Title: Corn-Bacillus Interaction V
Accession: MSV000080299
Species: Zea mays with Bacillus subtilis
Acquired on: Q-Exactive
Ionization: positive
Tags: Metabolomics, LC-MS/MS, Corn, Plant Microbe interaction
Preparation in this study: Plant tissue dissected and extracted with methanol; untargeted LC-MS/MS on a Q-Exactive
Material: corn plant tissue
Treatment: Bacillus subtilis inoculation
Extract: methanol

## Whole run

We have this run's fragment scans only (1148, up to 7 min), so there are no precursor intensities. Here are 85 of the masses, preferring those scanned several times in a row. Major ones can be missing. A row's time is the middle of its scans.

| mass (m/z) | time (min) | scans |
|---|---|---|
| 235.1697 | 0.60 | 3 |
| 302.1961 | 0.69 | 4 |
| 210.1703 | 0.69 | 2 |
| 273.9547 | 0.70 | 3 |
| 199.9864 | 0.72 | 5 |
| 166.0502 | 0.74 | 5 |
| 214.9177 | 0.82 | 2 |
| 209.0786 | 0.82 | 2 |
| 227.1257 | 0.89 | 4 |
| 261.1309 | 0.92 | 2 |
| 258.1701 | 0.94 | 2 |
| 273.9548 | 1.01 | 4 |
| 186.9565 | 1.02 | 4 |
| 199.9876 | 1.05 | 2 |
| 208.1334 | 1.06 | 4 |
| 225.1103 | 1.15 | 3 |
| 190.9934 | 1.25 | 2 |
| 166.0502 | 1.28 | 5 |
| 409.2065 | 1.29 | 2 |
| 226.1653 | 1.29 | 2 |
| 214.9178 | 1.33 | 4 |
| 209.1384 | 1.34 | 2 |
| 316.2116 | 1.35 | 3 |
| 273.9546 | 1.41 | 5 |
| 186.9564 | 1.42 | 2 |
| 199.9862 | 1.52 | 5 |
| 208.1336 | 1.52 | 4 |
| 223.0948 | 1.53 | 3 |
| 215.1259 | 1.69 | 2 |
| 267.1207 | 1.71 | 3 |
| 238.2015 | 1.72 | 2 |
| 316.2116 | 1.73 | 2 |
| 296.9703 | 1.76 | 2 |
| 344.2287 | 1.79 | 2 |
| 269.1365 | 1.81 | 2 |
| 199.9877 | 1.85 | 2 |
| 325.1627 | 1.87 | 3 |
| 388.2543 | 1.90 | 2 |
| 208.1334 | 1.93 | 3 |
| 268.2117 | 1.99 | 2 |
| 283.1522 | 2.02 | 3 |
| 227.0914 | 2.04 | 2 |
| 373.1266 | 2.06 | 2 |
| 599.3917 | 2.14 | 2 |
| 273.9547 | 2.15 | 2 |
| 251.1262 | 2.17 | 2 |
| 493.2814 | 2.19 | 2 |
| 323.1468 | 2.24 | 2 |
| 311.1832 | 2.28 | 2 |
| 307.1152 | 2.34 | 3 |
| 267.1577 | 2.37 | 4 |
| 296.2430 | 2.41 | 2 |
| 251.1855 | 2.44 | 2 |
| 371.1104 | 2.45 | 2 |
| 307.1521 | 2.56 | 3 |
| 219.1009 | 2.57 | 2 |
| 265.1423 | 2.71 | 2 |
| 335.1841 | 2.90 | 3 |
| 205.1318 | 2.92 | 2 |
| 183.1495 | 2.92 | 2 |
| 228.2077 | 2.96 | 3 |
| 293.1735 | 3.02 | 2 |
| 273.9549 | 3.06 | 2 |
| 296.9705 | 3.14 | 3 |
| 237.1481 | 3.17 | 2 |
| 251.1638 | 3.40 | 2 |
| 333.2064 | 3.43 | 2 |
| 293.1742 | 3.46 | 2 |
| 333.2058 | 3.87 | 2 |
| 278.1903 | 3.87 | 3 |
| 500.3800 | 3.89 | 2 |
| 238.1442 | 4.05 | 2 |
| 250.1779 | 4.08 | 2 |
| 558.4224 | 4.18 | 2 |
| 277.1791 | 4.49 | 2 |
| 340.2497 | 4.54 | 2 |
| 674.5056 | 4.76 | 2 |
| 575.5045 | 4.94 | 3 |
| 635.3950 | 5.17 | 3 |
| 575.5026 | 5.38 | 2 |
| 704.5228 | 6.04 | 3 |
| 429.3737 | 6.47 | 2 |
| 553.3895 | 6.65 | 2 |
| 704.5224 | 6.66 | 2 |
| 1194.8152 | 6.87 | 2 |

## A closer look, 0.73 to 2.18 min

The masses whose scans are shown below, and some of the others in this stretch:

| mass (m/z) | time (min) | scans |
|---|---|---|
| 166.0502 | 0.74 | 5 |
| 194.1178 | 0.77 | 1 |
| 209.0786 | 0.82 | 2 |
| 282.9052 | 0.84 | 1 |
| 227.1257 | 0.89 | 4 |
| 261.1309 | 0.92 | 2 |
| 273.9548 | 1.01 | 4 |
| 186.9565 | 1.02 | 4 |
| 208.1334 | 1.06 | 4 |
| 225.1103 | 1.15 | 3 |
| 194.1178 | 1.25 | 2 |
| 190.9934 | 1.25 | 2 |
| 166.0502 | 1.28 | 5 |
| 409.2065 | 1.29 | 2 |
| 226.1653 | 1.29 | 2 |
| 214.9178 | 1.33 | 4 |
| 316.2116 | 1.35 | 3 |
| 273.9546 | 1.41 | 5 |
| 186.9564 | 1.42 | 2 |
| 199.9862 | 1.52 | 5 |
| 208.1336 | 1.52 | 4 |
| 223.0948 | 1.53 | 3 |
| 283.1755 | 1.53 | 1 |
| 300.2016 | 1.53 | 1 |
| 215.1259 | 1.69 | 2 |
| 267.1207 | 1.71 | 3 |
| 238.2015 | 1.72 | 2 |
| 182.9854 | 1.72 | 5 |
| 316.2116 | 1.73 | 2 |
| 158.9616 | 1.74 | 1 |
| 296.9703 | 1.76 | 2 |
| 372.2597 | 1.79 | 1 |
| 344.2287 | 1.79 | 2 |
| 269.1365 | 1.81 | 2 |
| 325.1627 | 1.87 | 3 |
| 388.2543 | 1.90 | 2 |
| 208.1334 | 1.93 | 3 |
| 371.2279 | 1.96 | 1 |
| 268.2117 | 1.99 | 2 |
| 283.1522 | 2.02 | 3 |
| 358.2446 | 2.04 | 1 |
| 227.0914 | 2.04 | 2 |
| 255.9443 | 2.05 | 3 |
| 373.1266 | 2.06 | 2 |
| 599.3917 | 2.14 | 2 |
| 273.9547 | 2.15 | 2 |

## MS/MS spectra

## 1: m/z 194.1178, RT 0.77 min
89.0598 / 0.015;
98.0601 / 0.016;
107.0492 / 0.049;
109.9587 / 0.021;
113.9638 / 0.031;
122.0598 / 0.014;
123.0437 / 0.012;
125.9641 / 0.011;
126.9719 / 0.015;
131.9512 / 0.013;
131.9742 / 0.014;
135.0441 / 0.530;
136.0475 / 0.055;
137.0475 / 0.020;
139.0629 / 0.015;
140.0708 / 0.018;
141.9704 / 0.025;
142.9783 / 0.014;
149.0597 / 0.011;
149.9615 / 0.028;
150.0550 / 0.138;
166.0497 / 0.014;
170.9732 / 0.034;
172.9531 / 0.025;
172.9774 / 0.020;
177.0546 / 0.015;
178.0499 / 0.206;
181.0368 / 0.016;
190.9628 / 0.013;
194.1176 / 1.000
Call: Ion formula C11H16NO2+; adduct and structure open.
Fragment ions: 107.0492: C7H7O+ (C4H9NO lost) | 135.0441: C8H7O2+ (C3H9N lost) | 150.0550: C8H8NO2+ (C3H8 lost) | 194.1176: C11H16NO2+ precursor

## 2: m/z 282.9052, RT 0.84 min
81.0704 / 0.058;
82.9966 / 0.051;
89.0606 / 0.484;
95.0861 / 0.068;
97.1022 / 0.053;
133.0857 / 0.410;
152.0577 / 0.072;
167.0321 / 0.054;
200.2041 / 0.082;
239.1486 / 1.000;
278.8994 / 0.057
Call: Low-mass fragments fit 81.0704 C6H9+.

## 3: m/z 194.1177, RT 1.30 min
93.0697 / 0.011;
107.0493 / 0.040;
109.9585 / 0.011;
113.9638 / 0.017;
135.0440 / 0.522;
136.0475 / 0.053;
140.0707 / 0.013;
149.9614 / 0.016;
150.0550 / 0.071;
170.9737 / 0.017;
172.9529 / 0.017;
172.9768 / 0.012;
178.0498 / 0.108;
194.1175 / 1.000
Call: Ion formula C11H16NO2+; adduct and structure open.
Fragment ions: 107.0493: C7H7O+ (C4H9NO lost) | 135.0440: C8H7O2+ (C3H9N lost) | 150.0550: C8H8NO2+ (C3H8 lost) | 194.1175: C11H16NO2+ precursor

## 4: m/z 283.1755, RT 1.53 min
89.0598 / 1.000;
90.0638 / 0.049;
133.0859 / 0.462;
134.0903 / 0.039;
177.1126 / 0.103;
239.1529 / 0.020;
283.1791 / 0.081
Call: Putatively Hexaethylene glycol (C12H26O7, [M+H]+): OCCOCCOCCOCCOCCOCCO Regioisomers cannot be ruled out by MS2. Compound class: Organic oxygen compounds > Organooxygen compounds.
Fragment ions: 89.0598: C4H9O2+ (C8H18O5 lost) | 133.0859: C6H13O3+ (C6H14O4 lost) | 177.1126: C8H17O4+ (C4H10O3 lost)

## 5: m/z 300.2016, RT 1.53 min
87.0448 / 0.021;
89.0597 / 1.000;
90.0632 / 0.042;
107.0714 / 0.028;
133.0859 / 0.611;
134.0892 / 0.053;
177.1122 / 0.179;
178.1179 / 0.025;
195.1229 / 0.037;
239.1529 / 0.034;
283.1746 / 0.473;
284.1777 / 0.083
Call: Elutes with scan 4, and together they fit one molecule, C12H26O7, as [M+H]+ there and [M+NH4]+ here. [M+NH4]+ of C12H26O7: Hexaethylene glycol, OCCOCCOCCOCCOCCOCCO. Class: Organooxygen compounds.
Fragment ions: 89.0597: C4H9O2+ | 133.0859: C6H13O3+ | 283.1746: C12H27O7+ (NH3 lost)
Structure candidates for C12H26O7 [M+NH4]+, most likely first: 0.94 Hexaethylene glycol, OCCOCCOCCOCCOCCOCCO | 0.06 something else

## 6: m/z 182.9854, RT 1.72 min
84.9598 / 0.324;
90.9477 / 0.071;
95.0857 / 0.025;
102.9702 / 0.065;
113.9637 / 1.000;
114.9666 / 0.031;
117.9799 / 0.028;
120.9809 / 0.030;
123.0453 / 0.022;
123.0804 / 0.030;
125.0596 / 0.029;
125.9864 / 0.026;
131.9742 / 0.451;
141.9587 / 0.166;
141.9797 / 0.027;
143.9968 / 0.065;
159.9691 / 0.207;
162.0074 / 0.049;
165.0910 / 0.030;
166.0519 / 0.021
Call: Likely inorganic or metal-containing ion.

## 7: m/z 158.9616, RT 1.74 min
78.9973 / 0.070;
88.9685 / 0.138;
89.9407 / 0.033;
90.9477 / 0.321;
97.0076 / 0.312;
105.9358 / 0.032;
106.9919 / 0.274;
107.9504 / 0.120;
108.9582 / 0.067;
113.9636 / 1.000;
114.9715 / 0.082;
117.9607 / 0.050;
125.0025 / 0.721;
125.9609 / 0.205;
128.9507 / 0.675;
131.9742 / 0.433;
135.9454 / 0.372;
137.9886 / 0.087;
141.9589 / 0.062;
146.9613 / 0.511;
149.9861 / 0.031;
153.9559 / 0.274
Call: Likely salt cluster ion.

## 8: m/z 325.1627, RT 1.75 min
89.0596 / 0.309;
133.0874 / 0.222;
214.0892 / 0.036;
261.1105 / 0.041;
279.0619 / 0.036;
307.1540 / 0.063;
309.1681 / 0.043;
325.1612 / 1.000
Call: Ion formula probably C15H26NaO6+. This scan alone may not settle the call.

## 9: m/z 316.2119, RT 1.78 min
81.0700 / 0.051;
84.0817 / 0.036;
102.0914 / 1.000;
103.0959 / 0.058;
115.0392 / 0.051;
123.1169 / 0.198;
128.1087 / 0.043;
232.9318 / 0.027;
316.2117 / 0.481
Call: Likely formula C16H29NO5 ([M+H]+, ion C16H30NO5+). Class: Fatty Acyls.
Fragment ions: 81.0700: C6H9+ | 102.0914: C5H12NO+ | 115.0392: C5H7O3+ | 123.1169: C9H15+ (C7H15NO5 lost) | 316.2117: C16H30NO5+ precursor
Structure candidates for C16H29NO5 [M+H]+, most likely first: 0.11 COC(=O)CCC(=O)OCCN1C(C)(C)CC(O)CC1(C)C | 0.03 CC1(C)CC(OC(=O)CCCC(=O)O)CC(C)(C)N1CCO (in silico) | 0.03 COC(=O)CCC(=O)OC1CC(C)(C)N(CCO)C(C)(C)C1 (in silico) | 0.83 something else

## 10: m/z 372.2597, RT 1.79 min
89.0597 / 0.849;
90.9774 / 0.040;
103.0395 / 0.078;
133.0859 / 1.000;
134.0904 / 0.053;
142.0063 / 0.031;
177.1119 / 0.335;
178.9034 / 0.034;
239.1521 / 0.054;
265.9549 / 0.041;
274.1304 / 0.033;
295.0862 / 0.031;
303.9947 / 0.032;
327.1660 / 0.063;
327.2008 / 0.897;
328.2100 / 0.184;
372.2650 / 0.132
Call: Likely formula C16H34O8 ([M+NH4]+, ion C16H38NO8+). Class: Organooxygen compounds.
Fragment ions: 89.0597: C4H9O2+ | 103.0395: C4H7O3+ | 133.0859: C6H13O3+ | 177.1119: C8H17O4+ | 327.2008: C14H31O8+ (C2H7N lost)
Structure candidates for C16H34O8 [M+NH4]+, most likely first: 0.20 CCOCCOCCOCCOCCOCCOCCOCCO | 0.80 something else

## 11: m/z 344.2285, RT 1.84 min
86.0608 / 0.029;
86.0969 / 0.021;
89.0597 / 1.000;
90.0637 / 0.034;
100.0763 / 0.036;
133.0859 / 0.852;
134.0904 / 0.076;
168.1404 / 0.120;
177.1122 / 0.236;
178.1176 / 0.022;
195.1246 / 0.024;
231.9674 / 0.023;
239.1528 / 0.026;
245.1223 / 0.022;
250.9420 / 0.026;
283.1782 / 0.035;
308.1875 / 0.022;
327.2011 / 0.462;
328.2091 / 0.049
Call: [M+NH4]+ of C14H30O8: heptaethylene glycol, OCCOCCOCCOCCOCCOCCOCCO. Class: Organooxygen compounds.
Fragment ions: 89.0597: C4H9O2+ | 133.0859: C6H13O3+ | 177.1122: C8H17O4+ | 327.2011: C14H31O8+ (NH3 lost)
Structure candidates for C14H30O8 [M+NH4]+, most likely first: 0.95 heptaethylene glycol, OCCOCCOCCOCCOCCOCCOCCO | 0.05 something else

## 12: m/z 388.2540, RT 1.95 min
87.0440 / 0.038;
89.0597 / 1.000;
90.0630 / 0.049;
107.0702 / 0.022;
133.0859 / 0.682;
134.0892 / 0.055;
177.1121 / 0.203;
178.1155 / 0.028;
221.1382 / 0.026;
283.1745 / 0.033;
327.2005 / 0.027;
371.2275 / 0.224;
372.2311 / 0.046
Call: [M+NH4]+ of C16H34O9: Octaethylene glycol, OCCOCCOCCOCCOCCOCCOCCOCCO. Class: Organooxygen compounds.
Fragment ions: 89.0597: C4H9O2+ | 133.0859: C6H13O3+ | 177.1121: C8H17O4+ | 371.2275: C16H35O9+ (NH3 lost)
Structure candidates for C16H34O9 [M+NH4]+, most likely first: 0.90 Octaethylene glycol, OCCOCCOCCOCCOCCOCCOCCOCCO | 0.10 something else

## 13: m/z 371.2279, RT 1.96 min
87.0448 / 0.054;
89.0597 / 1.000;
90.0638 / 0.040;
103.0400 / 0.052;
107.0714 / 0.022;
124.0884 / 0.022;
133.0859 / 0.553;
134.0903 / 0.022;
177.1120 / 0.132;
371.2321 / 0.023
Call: Elutes with scan 12, and together they fit one molecule, C16H34O9, as [M+NH4]+ there and [M+H]+ here. [M+H]+ of C16H34O9: Octaethylene glycol, OCCOCCOCCOCCOCCOCCOCCOCCO. Class: Organooxygen compounds.
Fragment ions: 87.0448: C4H7O2+ | 89.0597: C4H9O2+ | 103.0400: C4H7O3+ | 133.0859: C6H13O3+ | 177.1120: C8H17O4+ (C8H18O5 lost)
Structure candidates for C16H34O9 [M+H]+, most likely first: 0.92 Octaethylene glycol, OCCOCCOCCOCCOCCOCCOCCOCCO | 0.08 something else

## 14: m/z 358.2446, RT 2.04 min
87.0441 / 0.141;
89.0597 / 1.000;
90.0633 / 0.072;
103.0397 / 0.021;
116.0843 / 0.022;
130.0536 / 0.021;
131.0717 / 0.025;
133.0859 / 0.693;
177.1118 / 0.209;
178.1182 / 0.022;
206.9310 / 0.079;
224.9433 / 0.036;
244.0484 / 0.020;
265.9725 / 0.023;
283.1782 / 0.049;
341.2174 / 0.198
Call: Likely formula C15H32O8 ([M+NH4]+, ion C15H36NO8+). Class: Organooxygen compounds.
Fragment ions: 87.0441: C4H7O2+ | 89.0597: C4H9O2+ | 133.0859: C6H13O3+ | 177.1118: C8H17O4+ | 341.2174: C15H33O8+ (NH3 lost)

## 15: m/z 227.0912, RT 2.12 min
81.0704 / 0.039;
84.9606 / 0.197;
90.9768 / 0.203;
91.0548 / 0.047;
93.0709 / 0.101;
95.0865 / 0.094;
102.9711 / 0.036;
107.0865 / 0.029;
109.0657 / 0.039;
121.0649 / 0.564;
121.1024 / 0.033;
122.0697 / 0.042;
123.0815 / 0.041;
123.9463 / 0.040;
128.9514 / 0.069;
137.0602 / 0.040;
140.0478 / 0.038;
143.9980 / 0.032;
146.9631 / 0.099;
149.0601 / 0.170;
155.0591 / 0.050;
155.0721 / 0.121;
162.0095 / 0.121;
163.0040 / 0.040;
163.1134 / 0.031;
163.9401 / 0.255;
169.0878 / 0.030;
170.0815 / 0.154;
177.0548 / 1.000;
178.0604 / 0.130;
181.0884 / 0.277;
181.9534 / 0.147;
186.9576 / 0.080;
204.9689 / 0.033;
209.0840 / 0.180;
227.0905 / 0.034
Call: Likely formula C11H14O5 ([M+H]+, ion C11H15O5+).
Fragment ions: 91.0548: C7H7+ (C4H8O5 lost) | 93.0709: C7H9+ (C4H6O5 lost) | 95.0865: C7H11+ (C4H4O5 lost) | 121.0649: C8H9O+ (C3H6O4 lost) | 137.0602: C8H9O2+ (C3H6O3 lost) | 149.0601: C9H9O2+ (C2H6O3 lost) | 177.0548: C10H9O3+ | 227.0905: C11H15O5+ precursor

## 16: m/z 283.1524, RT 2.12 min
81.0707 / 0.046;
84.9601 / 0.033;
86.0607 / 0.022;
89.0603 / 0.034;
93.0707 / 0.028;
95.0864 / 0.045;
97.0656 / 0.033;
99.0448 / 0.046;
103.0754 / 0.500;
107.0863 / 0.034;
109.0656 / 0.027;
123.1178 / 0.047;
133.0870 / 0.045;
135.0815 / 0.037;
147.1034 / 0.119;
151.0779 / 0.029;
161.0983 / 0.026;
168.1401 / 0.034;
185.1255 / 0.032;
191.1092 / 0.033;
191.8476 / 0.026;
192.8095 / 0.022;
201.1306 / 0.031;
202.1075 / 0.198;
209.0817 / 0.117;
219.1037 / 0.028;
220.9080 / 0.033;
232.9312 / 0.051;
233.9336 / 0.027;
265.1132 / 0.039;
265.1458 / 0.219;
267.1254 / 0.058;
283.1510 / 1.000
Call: Low-mass fragments fit 103.0754 C5H11O2+, 89.0603 C4H9O2+.

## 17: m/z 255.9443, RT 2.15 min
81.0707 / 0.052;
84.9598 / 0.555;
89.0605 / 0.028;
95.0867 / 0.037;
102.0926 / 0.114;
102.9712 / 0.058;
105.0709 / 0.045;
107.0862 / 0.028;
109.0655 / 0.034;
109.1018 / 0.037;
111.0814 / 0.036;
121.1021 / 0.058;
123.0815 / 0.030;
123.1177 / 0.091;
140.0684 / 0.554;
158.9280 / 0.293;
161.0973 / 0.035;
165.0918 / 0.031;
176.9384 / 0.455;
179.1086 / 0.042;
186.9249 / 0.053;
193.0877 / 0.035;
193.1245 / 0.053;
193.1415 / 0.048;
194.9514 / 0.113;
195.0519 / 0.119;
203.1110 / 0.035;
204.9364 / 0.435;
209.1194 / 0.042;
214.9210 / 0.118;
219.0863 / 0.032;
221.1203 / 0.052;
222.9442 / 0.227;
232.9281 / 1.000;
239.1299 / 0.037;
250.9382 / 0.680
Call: Likely inorganic or metal-containing ion.

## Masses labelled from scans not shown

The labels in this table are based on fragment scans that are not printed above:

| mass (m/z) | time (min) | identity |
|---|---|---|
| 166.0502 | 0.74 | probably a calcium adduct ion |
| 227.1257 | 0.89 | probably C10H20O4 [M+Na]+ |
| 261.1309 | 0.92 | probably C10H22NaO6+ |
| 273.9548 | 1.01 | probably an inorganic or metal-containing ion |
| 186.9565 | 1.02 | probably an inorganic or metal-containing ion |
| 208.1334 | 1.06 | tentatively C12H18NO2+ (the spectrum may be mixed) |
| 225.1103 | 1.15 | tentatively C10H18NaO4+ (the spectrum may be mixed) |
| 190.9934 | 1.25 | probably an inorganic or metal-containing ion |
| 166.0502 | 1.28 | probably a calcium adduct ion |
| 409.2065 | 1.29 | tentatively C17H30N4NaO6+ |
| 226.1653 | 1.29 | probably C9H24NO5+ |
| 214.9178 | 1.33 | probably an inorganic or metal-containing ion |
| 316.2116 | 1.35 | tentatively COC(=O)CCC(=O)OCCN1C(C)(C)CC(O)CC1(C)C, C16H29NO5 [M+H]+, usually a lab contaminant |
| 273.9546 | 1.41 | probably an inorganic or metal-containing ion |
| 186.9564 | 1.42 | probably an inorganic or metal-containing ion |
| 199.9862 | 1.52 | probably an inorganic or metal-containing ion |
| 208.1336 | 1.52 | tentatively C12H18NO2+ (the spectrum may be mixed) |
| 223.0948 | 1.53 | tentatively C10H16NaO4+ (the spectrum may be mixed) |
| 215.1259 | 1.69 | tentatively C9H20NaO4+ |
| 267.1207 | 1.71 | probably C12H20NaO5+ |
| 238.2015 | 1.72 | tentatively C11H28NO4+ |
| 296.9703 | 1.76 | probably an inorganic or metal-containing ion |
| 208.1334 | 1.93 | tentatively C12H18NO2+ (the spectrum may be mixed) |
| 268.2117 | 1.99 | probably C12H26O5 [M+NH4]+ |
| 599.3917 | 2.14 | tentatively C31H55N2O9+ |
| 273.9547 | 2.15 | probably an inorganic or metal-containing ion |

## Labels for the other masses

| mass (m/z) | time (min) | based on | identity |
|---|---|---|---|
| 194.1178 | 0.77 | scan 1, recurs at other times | C11H16NO2+ (perhaps background, or a peak's tail) |
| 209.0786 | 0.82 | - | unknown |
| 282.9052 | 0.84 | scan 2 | unknown |
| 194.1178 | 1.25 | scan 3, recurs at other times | C11H16NO2+ (perhaps background, or a peak's tail) |
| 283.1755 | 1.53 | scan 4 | putatively Hexaethylene glycol, C12H26O7 [M+H]+, usually a lab contaminant |
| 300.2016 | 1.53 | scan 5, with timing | probably [M+NH4]+ of the molecule that gives 283.1755 (putatively Hexaethylene glycol), usually a lab contaminant |
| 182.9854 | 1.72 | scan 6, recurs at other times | probably an inorganic or metal-containing ion (perhaps background, or a peak's tail) |
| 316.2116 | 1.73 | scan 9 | probably C16H29NO5 [M+H]+ |
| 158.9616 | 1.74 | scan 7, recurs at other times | probably a salt cluster ion (perhaps background, or a peak's tail) |
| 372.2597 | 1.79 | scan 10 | probably C16H34O8 [M+NH4]+ |
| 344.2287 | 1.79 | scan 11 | heptaethylene glycol, C14H30O8 [M+NH4]+, usually a lab contaminant |
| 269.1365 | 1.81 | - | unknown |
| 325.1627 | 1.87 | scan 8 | tentatively C15H26NaO6+ |
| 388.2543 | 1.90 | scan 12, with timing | probably [M+NH4]+ of the molecule that gives 371.2279 (Octaethylene glycol), usually a lab contaminant |
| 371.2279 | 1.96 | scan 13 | Octaethylene glycol, C16H34O9 [M+H]+, usually a lab contaminant |
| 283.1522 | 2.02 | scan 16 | unknown |
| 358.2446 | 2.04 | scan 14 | probably C15H32O8 [M+NH4]+, in a PEG-type series, so probably a contaminant |
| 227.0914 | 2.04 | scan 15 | probably C11H14O5 [M+H]+ |
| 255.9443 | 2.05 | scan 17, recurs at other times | probably an inorganic or metal-containing ion (perhaps background, or a peak's tail) |
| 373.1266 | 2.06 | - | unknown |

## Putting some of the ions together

- At 1.53 min, 2 masses probably come from one molecule, putatively Hexaethylene glycol (C12H26O7), usually a lab contaminant: 283.1755 [M+H]+ and 300.2016 [M+NH4]+.
- At 1.96 min, 2 masses probably come from one molecule, Octaethylene glycol (C16H34O9), usually a lab contaminant: 371.2279 [M+H]+ and 388.2543 [M+NH4]+.